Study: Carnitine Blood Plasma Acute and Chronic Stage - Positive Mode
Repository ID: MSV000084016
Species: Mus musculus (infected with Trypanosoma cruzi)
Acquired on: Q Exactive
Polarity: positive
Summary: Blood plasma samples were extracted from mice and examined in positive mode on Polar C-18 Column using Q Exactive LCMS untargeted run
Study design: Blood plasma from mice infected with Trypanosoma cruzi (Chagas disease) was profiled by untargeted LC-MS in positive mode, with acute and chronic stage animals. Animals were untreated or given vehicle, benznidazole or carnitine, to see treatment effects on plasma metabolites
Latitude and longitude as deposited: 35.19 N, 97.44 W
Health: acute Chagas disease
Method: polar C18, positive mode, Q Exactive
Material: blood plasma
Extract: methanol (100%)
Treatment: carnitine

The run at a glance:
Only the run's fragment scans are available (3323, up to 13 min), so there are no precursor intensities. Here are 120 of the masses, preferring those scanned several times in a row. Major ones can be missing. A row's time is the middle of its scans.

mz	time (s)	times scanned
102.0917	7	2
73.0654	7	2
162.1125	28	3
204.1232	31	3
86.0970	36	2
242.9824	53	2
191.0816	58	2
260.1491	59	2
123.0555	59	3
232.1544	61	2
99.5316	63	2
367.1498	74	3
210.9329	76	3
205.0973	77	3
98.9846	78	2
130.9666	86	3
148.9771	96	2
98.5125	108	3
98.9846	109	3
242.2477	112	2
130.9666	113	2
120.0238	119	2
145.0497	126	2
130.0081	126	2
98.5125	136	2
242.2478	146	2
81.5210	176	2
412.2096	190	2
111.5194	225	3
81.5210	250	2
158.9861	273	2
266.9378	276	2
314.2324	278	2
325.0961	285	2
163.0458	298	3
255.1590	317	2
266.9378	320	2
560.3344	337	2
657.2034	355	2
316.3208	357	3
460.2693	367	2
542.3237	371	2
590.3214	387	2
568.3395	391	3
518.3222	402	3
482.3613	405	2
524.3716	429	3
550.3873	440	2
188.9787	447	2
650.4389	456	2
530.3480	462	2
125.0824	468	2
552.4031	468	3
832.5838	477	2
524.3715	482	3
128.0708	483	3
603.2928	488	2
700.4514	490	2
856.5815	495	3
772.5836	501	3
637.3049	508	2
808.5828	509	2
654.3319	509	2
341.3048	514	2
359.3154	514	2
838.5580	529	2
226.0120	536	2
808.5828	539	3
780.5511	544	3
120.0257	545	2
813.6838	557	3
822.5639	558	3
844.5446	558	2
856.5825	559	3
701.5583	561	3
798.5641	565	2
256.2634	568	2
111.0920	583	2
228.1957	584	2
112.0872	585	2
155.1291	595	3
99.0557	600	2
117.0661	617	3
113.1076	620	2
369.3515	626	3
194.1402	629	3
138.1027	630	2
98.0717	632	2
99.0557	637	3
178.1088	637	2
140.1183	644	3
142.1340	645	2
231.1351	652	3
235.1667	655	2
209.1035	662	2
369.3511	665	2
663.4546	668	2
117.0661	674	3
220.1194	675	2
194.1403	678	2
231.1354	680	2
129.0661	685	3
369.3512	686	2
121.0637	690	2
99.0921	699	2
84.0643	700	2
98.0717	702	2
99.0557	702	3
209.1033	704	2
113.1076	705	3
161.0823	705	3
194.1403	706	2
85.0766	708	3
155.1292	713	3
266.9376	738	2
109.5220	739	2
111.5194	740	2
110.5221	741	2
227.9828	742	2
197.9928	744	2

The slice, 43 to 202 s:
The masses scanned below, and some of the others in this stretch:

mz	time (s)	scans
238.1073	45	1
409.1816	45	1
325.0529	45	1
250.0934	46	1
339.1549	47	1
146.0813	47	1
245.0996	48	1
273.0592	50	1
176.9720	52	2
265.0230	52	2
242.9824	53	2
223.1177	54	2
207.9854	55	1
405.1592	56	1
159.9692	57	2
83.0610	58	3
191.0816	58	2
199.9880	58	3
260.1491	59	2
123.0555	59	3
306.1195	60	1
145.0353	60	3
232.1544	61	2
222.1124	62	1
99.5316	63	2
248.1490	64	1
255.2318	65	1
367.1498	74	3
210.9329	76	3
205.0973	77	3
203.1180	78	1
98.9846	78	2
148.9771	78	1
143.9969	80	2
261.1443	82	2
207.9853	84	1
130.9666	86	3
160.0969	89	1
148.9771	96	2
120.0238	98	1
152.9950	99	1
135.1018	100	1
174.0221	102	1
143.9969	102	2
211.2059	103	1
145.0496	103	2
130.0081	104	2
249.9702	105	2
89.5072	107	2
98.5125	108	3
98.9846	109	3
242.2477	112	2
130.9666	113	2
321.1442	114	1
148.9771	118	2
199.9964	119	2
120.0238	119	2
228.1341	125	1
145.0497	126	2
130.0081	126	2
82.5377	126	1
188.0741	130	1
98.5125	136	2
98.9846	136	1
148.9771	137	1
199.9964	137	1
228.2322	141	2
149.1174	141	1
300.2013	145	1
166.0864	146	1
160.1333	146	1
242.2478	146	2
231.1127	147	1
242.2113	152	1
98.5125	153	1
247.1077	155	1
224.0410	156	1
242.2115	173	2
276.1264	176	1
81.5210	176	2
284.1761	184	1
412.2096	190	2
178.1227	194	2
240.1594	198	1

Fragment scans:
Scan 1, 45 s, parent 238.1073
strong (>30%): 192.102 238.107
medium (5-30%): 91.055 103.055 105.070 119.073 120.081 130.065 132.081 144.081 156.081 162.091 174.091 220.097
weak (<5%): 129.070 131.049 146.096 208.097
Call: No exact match. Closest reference: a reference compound, O=C(O)C(Cc1ccccc1)NCC(O)CO ([M+H]+ 240.1230), shifted by -2.0157 (-H2). That gives C12H15NO4 ([M+H]+). Treat the relationship as a lead only.
Assigned peaks: 238.107 = C12H16NO4+ precursor; 220.097 = C12H14NO3+ (H2O lost); 192.102 = C11H14NO2+ (CH2O2 lost); 174.091 = C11H12NO+ (CH2O2 + H2O lost); 156.081 = C11H10N+; 146.096 = C10H12N+ (C2H4O4 lost); 144.081 = C10H10N+ (C2H6O4 lost); 132.081 = C9H10N+; 131.049 = C9H7O+; 130.065 = C9H8N+; 129.070 = C10H9+; 120.081 = C8H10N+; 105.070 = C8H9+; 103.055 = C8H7+; 91.055 = C7H7+

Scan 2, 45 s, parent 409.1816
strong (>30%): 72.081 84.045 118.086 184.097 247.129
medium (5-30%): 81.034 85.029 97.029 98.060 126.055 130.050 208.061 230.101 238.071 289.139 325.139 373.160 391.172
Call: Likely formula C16H28N2O10 ([M+H]+, ion C16H29N2O10+). Estimated probability 0.97. Likely class: Carboxylic acids and derivatives.
Assigned peaks: 391.172 = C16H27N2O9+ (H2O lost); 373.160 = C16H25N2O8+ (2 H2O lost); 325.139 = C15H21N2O6+; 289.139 = C12H21N2O6+; 247.129 = C10H19N2O5+; 208.061 = C10H10NO4+; 184.097 = C9H14NO3+; 130.050 = C5H8NO3+; 126.055 = C6H8NO2+; 118.086 = C5H12NO2+; 98.060 = C5H8NO+; 97.029 = C5H5O2+; 85.029 = C4H5O2+; 84.045 = C4H6NO+; 81.034 = C5H5O+; 72.081 = C4H10N+

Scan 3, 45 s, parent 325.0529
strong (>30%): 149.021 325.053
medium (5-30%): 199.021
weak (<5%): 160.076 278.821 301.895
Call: Likely formula C12H14O9 ([M+Na]+, ion C12H14NaO9+). This scan alone may not settle the call. Estimated probability 0.86.
Assigned peaks: 325.053 = C12H14NaO9+ precursor; 199.021 = C6H8NaO6+; 149.021 = C6H6NaO3+

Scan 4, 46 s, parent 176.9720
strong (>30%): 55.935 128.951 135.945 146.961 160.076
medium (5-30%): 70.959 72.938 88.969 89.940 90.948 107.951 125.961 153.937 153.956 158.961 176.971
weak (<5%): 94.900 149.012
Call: Reads as inorganic or metal-containing ion. Estimated probability 0.80.

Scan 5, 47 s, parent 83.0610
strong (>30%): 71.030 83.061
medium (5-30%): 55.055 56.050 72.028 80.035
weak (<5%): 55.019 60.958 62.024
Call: Neutral losses: HCN to 56.050. Low-mass fragments fit 56.050 C3H6N+, 55.055 C4H7+.

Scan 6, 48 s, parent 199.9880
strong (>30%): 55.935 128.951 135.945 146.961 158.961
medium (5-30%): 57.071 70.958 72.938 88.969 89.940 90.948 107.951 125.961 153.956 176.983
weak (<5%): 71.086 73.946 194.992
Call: Reads as inorganic or metal-containing ion. Estimated probability 0.80.

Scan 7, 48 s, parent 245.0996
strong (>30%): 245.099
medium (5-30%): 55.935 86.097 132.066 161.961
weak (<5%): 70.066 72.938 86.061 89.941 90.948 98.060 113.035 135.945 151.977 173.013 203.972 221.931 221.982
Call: Low-mass fragments fit 113.035 C4H5N2O2+, 98.060 C5H8NO+, 86.097 C5H12N+, 86.061 C4H8NO+, 70.066 C4H8N+. Commonly read as 86.097 (leucine or isoleucine immonium), though other structures fit.

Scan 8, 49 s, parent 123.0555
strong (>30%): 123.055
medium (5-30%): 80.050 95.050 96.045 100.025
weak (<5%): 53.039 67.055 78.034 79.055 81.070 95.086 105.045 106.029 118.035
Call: Composition C6H7N2O+; not identified further.

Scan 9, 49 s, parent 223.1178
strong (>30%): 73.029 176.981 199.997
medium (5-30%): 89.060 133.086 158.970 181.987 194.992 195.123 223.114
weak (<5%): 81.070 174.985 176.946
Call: Composition C9H19O6+; not identified further. Some main peaks are unassigned, so the spectrum may be mixed.

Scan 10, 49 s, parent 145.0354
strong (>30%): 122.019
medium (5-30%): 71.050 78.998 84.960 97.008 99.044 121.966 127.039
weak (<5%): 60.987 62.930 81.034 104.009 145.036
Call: Low-mass fragments fit 99.044 C5H7O2+.

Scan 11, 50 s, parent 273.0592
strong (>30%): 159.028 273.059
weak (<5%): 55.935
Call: Likely formula C10H10N4O4 ([M+Na]+, ion C10H10N4NaO4+). This scan alone may not settle the call. Estimated probability 0.82.
Assigned peaks: 273.059 = C10H10N4NaO4+ precursor; 159.028 = C5H4N4NaO+

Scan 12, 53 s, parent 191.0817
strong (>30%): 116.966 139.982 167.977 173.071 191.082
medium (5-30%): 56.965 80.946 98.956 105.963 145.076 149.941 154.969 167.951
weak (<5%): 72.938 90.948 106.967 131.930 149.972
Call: Best ion formula, uncertain: C10H11N2O2+. This ion alone may not settle the call. Some main peaks are unassigned, so the spectrum may be mixed.

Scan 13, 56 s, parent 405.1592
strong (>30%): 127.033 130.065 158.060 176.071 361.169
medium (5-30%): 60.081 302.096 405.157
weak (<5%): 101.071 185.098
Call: Candidate ion formulas, none certain: C19H25N4O4S+, score 0.65. If right, neutral C19H24N4O4S, [M+H]+. Under C19H25N4O4S+: fragment formulas: 361.169 C18H25N4O2S+, 302.096 C15H16N3O2S+, 176.071 C10H10NO2+, 158.060 C10H8NO+, 130.065 C9H8N+, 127.033 C5H7N2S+, 60.081 C3H10N+.

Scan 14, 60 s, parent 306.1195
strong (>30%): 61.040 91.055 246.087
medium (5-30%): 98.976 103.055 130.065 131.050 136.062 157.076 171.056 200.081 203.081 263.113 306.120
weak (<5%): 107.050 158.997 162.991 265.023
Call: Candidate ion formulas, none certain: C13H16N5O4+, score 0.63. If right, neutral C13H15N5O4, [M+H]+. Under C13H16N5O4+: assigned ions: 246.087 C12H12N3O3+, 203.081 C11H11N2O2+, 171.056 C10H7N2O+, 157.076 C10H9N2+, 136.062 C5H6N5+, 131.050 C9H7O+, 130.065 C9H8N+, 107.050 C7H7O+, 103.055 C8H7+, 91.055 C7H7+.

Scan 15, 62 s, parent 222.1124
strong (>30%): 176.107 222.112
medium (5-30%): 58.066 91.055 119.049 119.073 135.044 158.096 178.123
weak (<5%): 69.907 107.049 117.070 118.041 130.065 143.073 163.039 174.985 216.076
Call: Tentatively 2-(2-oxopropylamino)-3-phenylpropanoic acid, CC(=O)CNC(Cc1ccccc1)C(=O)O (C12H15NO3, [M+H]+). Estimated probability 0.61. Likely class: Carboxylic acids and derivatives.
Assigned peaks: 222.112 = C12H16NO3+ precursor; 178.123 = C11H16NO+ (CO2 lost); 176.107 = C11H14NO+ (CH2O2 lost); 158.096 = C11H12N+ (CH2O2 + H2O lost); 135.044 = C8H7O2+ (C4H9NO lost); 130.065 = C9H8N+ (C3H8O3 lost); 119.073 = C8H9N+•; 119.049 = C8H7O+; 91.055 = C7H7+; 58.066 = C3H8N+
Chance of each structure for C12H15NO3 [M+H]+: 61% 2-(2-oxopropylamino)-3-phenylpropanoic acid, CC(=O)CNC(Cc1ccccc1)C(=O)O; 39% none of these

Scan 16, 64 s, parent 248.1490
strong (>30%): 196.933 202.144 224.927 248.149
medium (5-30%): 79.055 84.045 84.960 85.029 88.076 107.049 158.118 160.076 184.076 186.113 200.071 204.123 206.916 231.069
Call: Best ion formula, uncertain: C11H22NO5+.

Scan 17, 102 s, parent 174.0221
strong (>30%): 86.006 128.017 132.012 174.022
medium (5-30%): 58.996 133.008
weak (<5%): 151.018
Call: Likely formula C6H7NO3S ([M+H]+, ion C6H8NO3S+). Estimated probability 0.78.
Assigned peaks: 174.022 = C6H8NO3S+ precursor; 132.012 = C4H6NO2S+ (C2H2O lost); 128.017 = C5H6NOS+ (CH2O2 lost); 86.006 = C3H4NS+ (C3H4O3 lost); 58.996 = C2H3S+
Chance of each structure for C6H7NO3S [M+H]+: 21% CC(=O)C1=NC(C(=O)O)CS1 (in silico); 7% 7-oxo-4-thia-1-azabicyclo[3.2.0]heptane-2-carboxylic acid, O=C(O)C1CSC2CC(=O)N21; 72% none of these

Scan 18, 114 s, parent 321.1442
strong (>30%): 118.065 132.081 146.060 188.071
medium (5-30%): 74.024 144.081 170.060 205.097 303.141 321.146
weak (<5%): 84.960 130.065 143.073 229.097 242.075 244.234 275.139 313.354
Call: Likely formula C16H20N2O5 ([M+H]+, ion C16H21N2O5+). Estimated probability 0.96. Likely class: Carboxylic acids and derivatives.
Assigned peaks: 321.146 = C16H21N2O5+ precursor; 229.097 = C13H13N2O2+ (C3H8O3 lost); 205.097 = C11H13N2O2+; 188.071 = C11H10NO2+; 170.060 = C11H8NO+; 146.060 = C9H8NO+; 144.081 = C10H10N+; 132.081 = C9H10N+; 118.065 = C8H8N+; 74.024 = C2H4NO2+

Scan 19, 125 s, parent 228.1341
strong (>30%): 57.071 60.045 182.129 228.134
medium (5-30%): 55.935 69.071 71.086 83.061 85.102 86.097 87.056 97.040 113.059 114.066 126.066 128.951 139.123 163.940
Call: Likely formula C10H17N3O3 ([M+H]+, ion C10H18N3O3+). Estimated probability 0.73. Likely class: Carboxylic acids and derivatives.
Assigned peaks: 228.134 = C10H18N3O3+ precursor; 182.129 = C9H16N3O+ (CH2O2 lost); 139.123 = C8H15N2+ (C2H3NO3 lost); 126.066 = C5H8N3O+; 114.066 = C4H8N3O+; 97.040 = C4H5N2O+; 87.056 = C3H7N2O+; 86.097 = C5H12N+; 85.102 = C6H13+; 83.061 = C4H7N2+; 71.086 = C5H11+; 69.071 = C5H9+; 60.045 = C2H6NO+; 57.071 = C4H9+

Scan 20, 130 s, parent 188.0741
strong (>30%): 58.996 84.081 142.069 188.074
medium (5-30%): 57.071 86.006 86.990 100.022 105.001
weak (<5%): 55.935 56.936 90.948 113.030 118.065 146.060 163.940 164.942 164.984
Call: Likely formula C8H13NO2S ([M+H]+, ion C8H14NO2S+). Estimated probability 0.91. Likely class: Carboxylic acids and derivatives.
Assigned peaks: 188.074 = C8H14NO2S+ precursor; 142.069 = C7H12NS+ (CH2O2 lost); 105.001 = C3H5O2S+ (C5H9N lost); 100.022 = C4H6NS+ (C4H8O2 lost); 86.990 = C3H3OS+; 86.006 = C3H4NS+; 84.081 = C5H10N+; 58.996 = C2H3S+; 57.071 = C4H9+
Chance of each structure for C8H13NO2S [M+H]+: 34% 2-butan-2-yl-4,5-dihydro-1,3-thiazole-4-carboxylic acid, CCC(C)C1=NC(C(=O)O)CS1; 11% CCCCC1=NC(C(=O)O)CS1 (in silico); 55% none of these

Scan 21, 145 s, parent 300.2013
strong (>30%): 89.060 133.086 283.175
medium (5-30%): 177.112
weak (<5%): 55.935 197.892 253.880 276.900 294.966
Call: Best structure, with high confidence: Hexaethylene glycol, OCCOCCOCCOCCOCCOCCO (C12H26O7, [M+NH4]+). Estimated probability 0.93. Likely class: Organooxygen compounds.
Assigned peaks: 283.175 = C12H27O7+ (NH3 lost); 133.086 = C6H13O3+ (piece *CCOCCOCCO); 89.060 = C4H9O2+ (piece *CCOCCO)
Chance of each structure for C12H26O7 [M+NH4]+: 93% Hexaethylene glycol, OCCOCCOCCOCCOCCOCCO; 7% none of these

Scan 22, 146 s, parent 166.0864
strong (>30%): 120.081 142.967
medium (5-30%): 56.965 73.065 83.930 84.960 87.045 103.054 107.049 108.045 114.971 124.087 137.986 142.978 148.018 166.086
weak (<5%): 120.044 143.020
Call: Likely formula C9H11NO2 ([M+H]+, ion C9H12NO2+). Estimated probability 0.96.
Assigned peaks: 166.086 = C9H12NO2+ precursor; 120.081 = C8H10N+ (CH2O2 lost); 108.045 = C6H6NO+ (C3H6O lost); 107.049 = C7H7O+ (C2H5NO lost); 103.054 = C8H7+ (CH5NO2 lost); 87.045 = C4H7O2+ (C5H5N lost); 73.065 = C4H9O+ (C5H3NO lost)
Chance of each structure: 15% Cinnamic acid, O=C(O)C=Cc1ccccc1 as [M+NH4]+; 11% Phenylalanine, NC(Cc1ccccc1)C(=O)O as [M+H]+; 74% none of these

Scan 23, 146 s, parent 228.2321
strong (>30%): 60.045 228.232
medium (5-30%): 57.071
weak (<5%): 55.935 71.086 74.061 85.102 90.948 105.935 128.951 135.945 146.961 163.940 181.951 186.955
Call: Likely formula C14H29NO ([M+H]+, ion C14H30NO+). Estimated probability 0.94.
Assigned peaks: 228.232 = C14H30NO+ precursor; 85.102 = C6H13+; 71.086 = C5H11+; 60.045 = C2H6NO+; 57.071 = C4H9+
Chance of each structure for C14H29NO [M+H]+: 48% N-dodecylacetamide, CCCCCCCCCCCCNC(C)=O; 52% none of these

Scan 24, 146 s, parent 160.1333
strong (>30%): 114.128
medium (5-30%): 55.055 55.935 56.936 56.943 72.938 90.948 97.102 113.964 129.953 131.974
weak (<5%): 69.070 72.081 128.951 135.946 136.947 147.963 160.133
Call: Composition C8H18NO2+; not identified further. Estimated probability 1.00. Likely class: Carboxylic acids and derivatives.
Assigned peaks: 160.133 = C8H18NO2+ precursor; 114.128 = C7H16N+ (CH2O2 lost); 97.102 = C7H13+ (CH5NO2 lost); 55.055 = C4H7+

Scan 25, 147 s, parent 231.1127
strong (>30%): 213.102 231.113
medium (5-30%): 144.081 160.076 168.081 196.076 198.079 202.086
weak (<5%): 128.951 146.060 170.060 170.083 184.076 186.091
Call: Composition C13H15N2O2+; not identified further. Estimated probability 0.98.
Assigned peaks: 231.113 = C13H15N2O2+ precursor; 213.102 = C13H13N2O+ (H2O lost); 202.086 = C12H12NO2+ (CH3N lost); 196.076 = C13H10NO+ (H2O + NH3 lost); 168.081 = C12H10N+ (CH5NO2 lost); 160.076 = C10H10NO+ (C3H5NO lost); 144.081 = C10H10N+ (C3H5NO2 lost)
Chance of each structure for C13H14N2O2 [M+H]+: 21% N-[2-(1H-indol-3-yl)ethyl]-2-oxopropanamide, CC(=O)C(=O)NCCc1c[nH]c2ccccc12; 79% none of these

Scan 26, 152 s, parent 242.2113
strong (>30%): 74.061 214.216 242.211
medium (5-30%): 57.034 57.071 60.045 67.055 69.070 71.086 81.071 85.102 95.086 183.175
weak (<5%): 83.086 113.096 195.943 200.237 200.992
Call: Composition C14H28NO2+; not identified further. Estimated probability 0.97.
Assigned peaks: 242.211 = C14H28NO2+ precursor; 214.216 = C13H28NO+ (CO lost); 183.175 = C12H23O+ (C2H5NO lost); 113.096 = C7H13O+; 95.086 = C7H11+; 85.102 = C6H13+; 83.086 = C6H11+; 81.071 = C6H9+; 74.061 = C3H8NO+; 71.086 = C5H11+; 69.070 = C5H9+; 67.055 = C5H7+; 60.045 = C2H6NO+; 57.071 = C4H9+; 57.034 = C3H5O+

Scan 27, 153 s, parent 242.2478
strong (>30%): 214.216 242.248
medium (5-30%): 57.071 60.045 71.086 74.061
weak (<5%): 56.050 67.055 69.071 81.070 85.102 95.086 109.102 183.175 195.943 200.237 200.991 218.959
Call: Likely formula C15H31NO ([M+H]+, ion C15H32NO+). Estimated probability 0.89.
Assigned peaks: 242.248 = C15H32NO+ precursor; 214.216 = C13H28NO+ (C2H4 lost); 183.175 = C12H23O+ (C3H9N lost); 109.102 = C8H13+; 95.086 = C7H11+; 85.102 = C6H13+; 81.070 = C6H9+; 74.061 = C3H8NO+; 71.086 = C5H11+; 69.071 = C5H9+; 67.055 = C5H7+; 60.045 = C2H6NO+; 57.071 = C4H9+

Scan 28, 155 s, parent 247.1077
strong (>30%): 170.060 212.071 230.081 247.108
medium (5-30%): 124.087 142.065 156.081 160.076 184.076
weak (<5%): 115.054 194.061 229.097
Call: Composition C13H15N2O3+; not identified further. Estimated probability 1.00.
Assigned peaks: 247.108 = C13H15N2O3+ precursor; 230.081 = C13H12NO3+ (NH3 lost); 229.097 = C13H13N2O2+ (H2O lost); 212.071 = C13H10NO2+ (H2O + NH3 lost); 184.076 = C12H10NO+ (CH5NO2 lost); 170.060 = C11H8NO+ (C2H7NO2 lost); 160.076 = C10H10NO+ (C3H5NO2 lost); 156.081 = C11H10N+ (C2H5NO3 lost); 142.065 = C10H8N+

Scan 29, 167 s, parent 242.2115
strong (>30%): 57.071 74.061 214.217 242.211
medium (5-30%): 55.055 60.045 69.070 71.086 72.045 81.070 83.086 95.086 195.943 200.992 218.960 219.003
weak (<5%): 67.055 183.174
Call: Composition C14H28NO2+; not identified further. Estimated probability 0.97.
Assigned peaks: 242.211 = C14H28NO2+ precursor; 214.217 = C13H28NO+ (CO lost); 183.174 = C12H23O+ (C2H5NO lost); 95.086 = C7H11+; 83.086 = C6H11+; 81.070 = C6H9+; 74.061 = C3H8NO+; 72.045 = C3H6NO+; 71.086 = C5H11+; 69.070 = C5H9+; 67.055 = C5H7+; 60.045 = C2H6NO+; 57.071 = C4H9+; 55.055 = C4H7+

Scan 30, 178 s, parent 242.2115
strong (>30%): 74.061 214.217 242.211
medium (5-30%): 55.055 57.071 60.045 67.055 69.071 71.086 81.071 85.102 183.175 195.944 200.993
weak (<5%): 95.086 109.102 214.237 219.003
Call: Composition C14H28NO2+; not identified further. Estimated probability 0.97.
Assigned peaks: 242.211 = C14H28NO2+ precursor; 214.217 = C13H28NO+ (CO lost); 183.175 = C12H23O+ (C2H5NO lost); 109.102 = C8H13+; 95.086 = C7H11+; 85.102 = C6H13+; 81.071 = C6H9+; 74.061 = C3H8NO+; 71.086 = C5H11+; 69.071 = C5H9+; 67.055 = C5H7+; 60.045 = C2H6NO+; 57.071 = C4H9+; 55.055 = C4H7+

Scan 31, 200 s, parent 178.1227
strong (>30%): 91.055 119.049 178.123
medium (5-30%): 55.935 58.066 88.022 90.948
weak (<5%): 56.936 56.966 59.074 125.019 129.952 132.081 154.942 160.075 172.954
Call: Composition C11H16NO+; not identified further. Estimated probability 1.00.
Assigned peaks: 178.123 = C11H16NO+ precursor; 119.049 = C8H7O+ (C3H9N lost); 91.055 = C7H7+ (C4H9NO lost); 58.066 = C3H8N+
Chance of each structure for C11H16NO [M]+: 34% (3-formylphenyl)methyl-trimethylazanium, C[N+](C)(C)Cc1cccc(C=O)c1; 27% (2-formylphenyl)methyl-trimethylazanium, C[N+](C)(C)Cc1ccccc1C=O; 16% trimethyl(phenacyl)azanium, C[N+](C)(C)CC(=O)c1ccccc1; 4% (4-formylphenyl)methyl-trimethylazanium, C[N+](C)(C)Cc1ccc(C=O)cc1; 19% none of these

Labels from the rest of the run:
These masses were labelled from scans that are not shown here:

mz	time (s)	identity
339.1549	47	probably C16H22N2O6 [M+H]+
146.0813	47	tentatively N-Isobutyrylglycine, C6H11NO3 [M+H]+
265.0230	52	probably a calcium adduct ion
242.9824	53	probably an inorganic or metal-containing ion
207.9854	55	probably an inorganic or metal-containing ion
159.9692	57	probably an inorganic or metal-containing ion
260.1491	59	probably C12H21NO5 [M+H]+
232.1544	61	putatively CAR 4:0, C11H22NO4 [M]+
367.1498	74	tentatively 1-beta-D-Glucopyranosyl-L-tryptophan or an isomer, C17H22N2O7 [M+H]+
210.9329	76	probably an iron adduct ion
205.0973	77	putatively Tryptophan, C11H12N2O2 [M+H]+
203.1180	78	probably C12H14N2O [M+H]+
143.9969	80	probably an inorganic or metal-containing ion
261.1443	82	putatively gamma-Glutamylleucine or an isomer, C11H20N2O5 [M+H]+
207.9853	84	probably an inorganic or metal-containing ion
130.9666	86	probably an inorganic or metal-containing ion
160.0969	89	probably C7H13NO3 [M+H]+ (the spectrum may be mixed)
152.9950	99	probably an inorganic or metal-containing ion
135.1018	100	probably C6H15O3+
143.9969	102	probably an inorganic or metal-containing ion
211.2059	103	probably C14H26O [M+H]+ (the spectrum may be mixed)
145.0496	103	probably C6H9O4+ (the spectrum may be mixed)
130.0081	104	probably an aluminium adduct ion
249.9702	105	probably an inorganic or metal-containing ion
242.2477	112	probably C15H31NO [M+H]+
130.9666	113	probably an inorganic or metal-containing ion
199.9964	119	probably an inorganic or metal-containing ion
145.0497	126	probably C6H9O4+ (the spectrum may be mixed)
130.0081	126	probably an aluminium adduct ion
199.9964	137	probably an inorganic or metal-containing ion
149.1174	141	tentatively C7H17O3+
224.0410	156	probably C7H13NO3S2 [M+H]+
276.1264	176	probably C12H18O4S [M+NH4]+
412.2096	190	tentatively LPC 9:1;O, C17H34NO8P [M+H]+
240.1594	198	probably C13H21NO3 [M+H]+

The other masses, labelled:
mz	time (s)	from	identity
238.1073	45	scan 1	probably C12H15NO4 [M+H]+
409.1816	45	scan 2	probably C16H28N2O10 [M+H]+
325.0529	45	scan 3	probably C12H14O9 [M+Na]+
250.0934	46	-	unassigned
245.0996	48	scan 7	unassigned
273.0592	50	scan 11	probably C10H10N4O4 [M+Na]+
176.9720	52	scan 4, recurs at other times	probably an inorganic or metal-containing ion (perhaps background, or a peak's tail)
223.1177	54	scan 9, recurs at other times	probably C9H19O6+ (the spectrum may be mixed) (perhaps background, or a peak's tail)
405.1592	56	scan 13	unassigned
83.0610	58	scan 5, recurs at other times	unassigned (perhaps background, or a peak's tail)
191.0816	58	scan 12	tentatively C10H11N2O2+ (the spectrum may be mixed)
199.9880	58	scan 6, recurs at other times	probably an inorganic or metal-containing ion (perhaps background, or a peak's tail)
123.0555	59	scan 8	probably C6H7N2O+
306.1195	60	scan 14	unassigned
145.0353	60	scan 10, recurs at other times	unassigned (perhaps background, or a peak's tail)
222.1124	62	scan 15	tentatively 2-(2-oxopropylamino)-3-phenylpropanoic acid, C12H15NO3 [M+H]+
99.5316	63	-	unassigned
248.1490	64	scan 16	tentatively C11H22NO5+
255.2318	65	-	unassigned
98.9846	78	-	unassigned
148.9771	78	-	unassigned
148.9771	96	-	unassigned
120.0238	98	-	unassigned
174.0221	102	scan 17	probably C6H7NO3S [M+H]+
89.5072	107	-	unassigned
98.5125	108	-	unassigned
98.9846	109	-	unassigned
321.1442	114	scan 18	probably C16H20N2O5 [M+H]+
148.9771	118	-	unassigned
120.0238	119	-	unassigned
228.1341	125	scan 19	probably C10H17N3O3 [M+H]+
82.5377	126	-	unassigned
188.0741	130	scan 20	probably C8H13NO2S [M+H]+
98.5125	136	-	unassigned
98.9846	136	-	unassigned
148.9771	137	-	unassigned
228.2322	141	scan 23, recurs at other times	probably C14H29NO [M+H]+ (perhaps background, or a peak's tail)
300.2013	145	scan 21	Hexaethylene glycol, C12H26O7 [M+NH4]+, usually a lab contaminant
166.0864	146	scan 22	probably C9H11NO2 [M+H]+
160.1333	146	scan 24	C8H18NO2+
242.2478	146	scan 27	probably C15H31NO [M+H]+
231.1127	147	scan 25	C13H15N2O2+
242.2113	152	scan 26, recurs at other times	C14H28NO2+ (perhaps background, or a peak's tail)
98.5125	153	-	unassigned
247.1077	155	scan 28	C13H15N2O3+
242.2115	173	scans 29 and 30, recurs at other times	C14H28NO2+ (perhaps background, or a peak's tail)
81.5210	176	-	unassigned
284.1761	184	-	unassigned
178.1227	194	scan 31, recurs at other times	C11H16NO+ (perhaps background, or a peak's tail)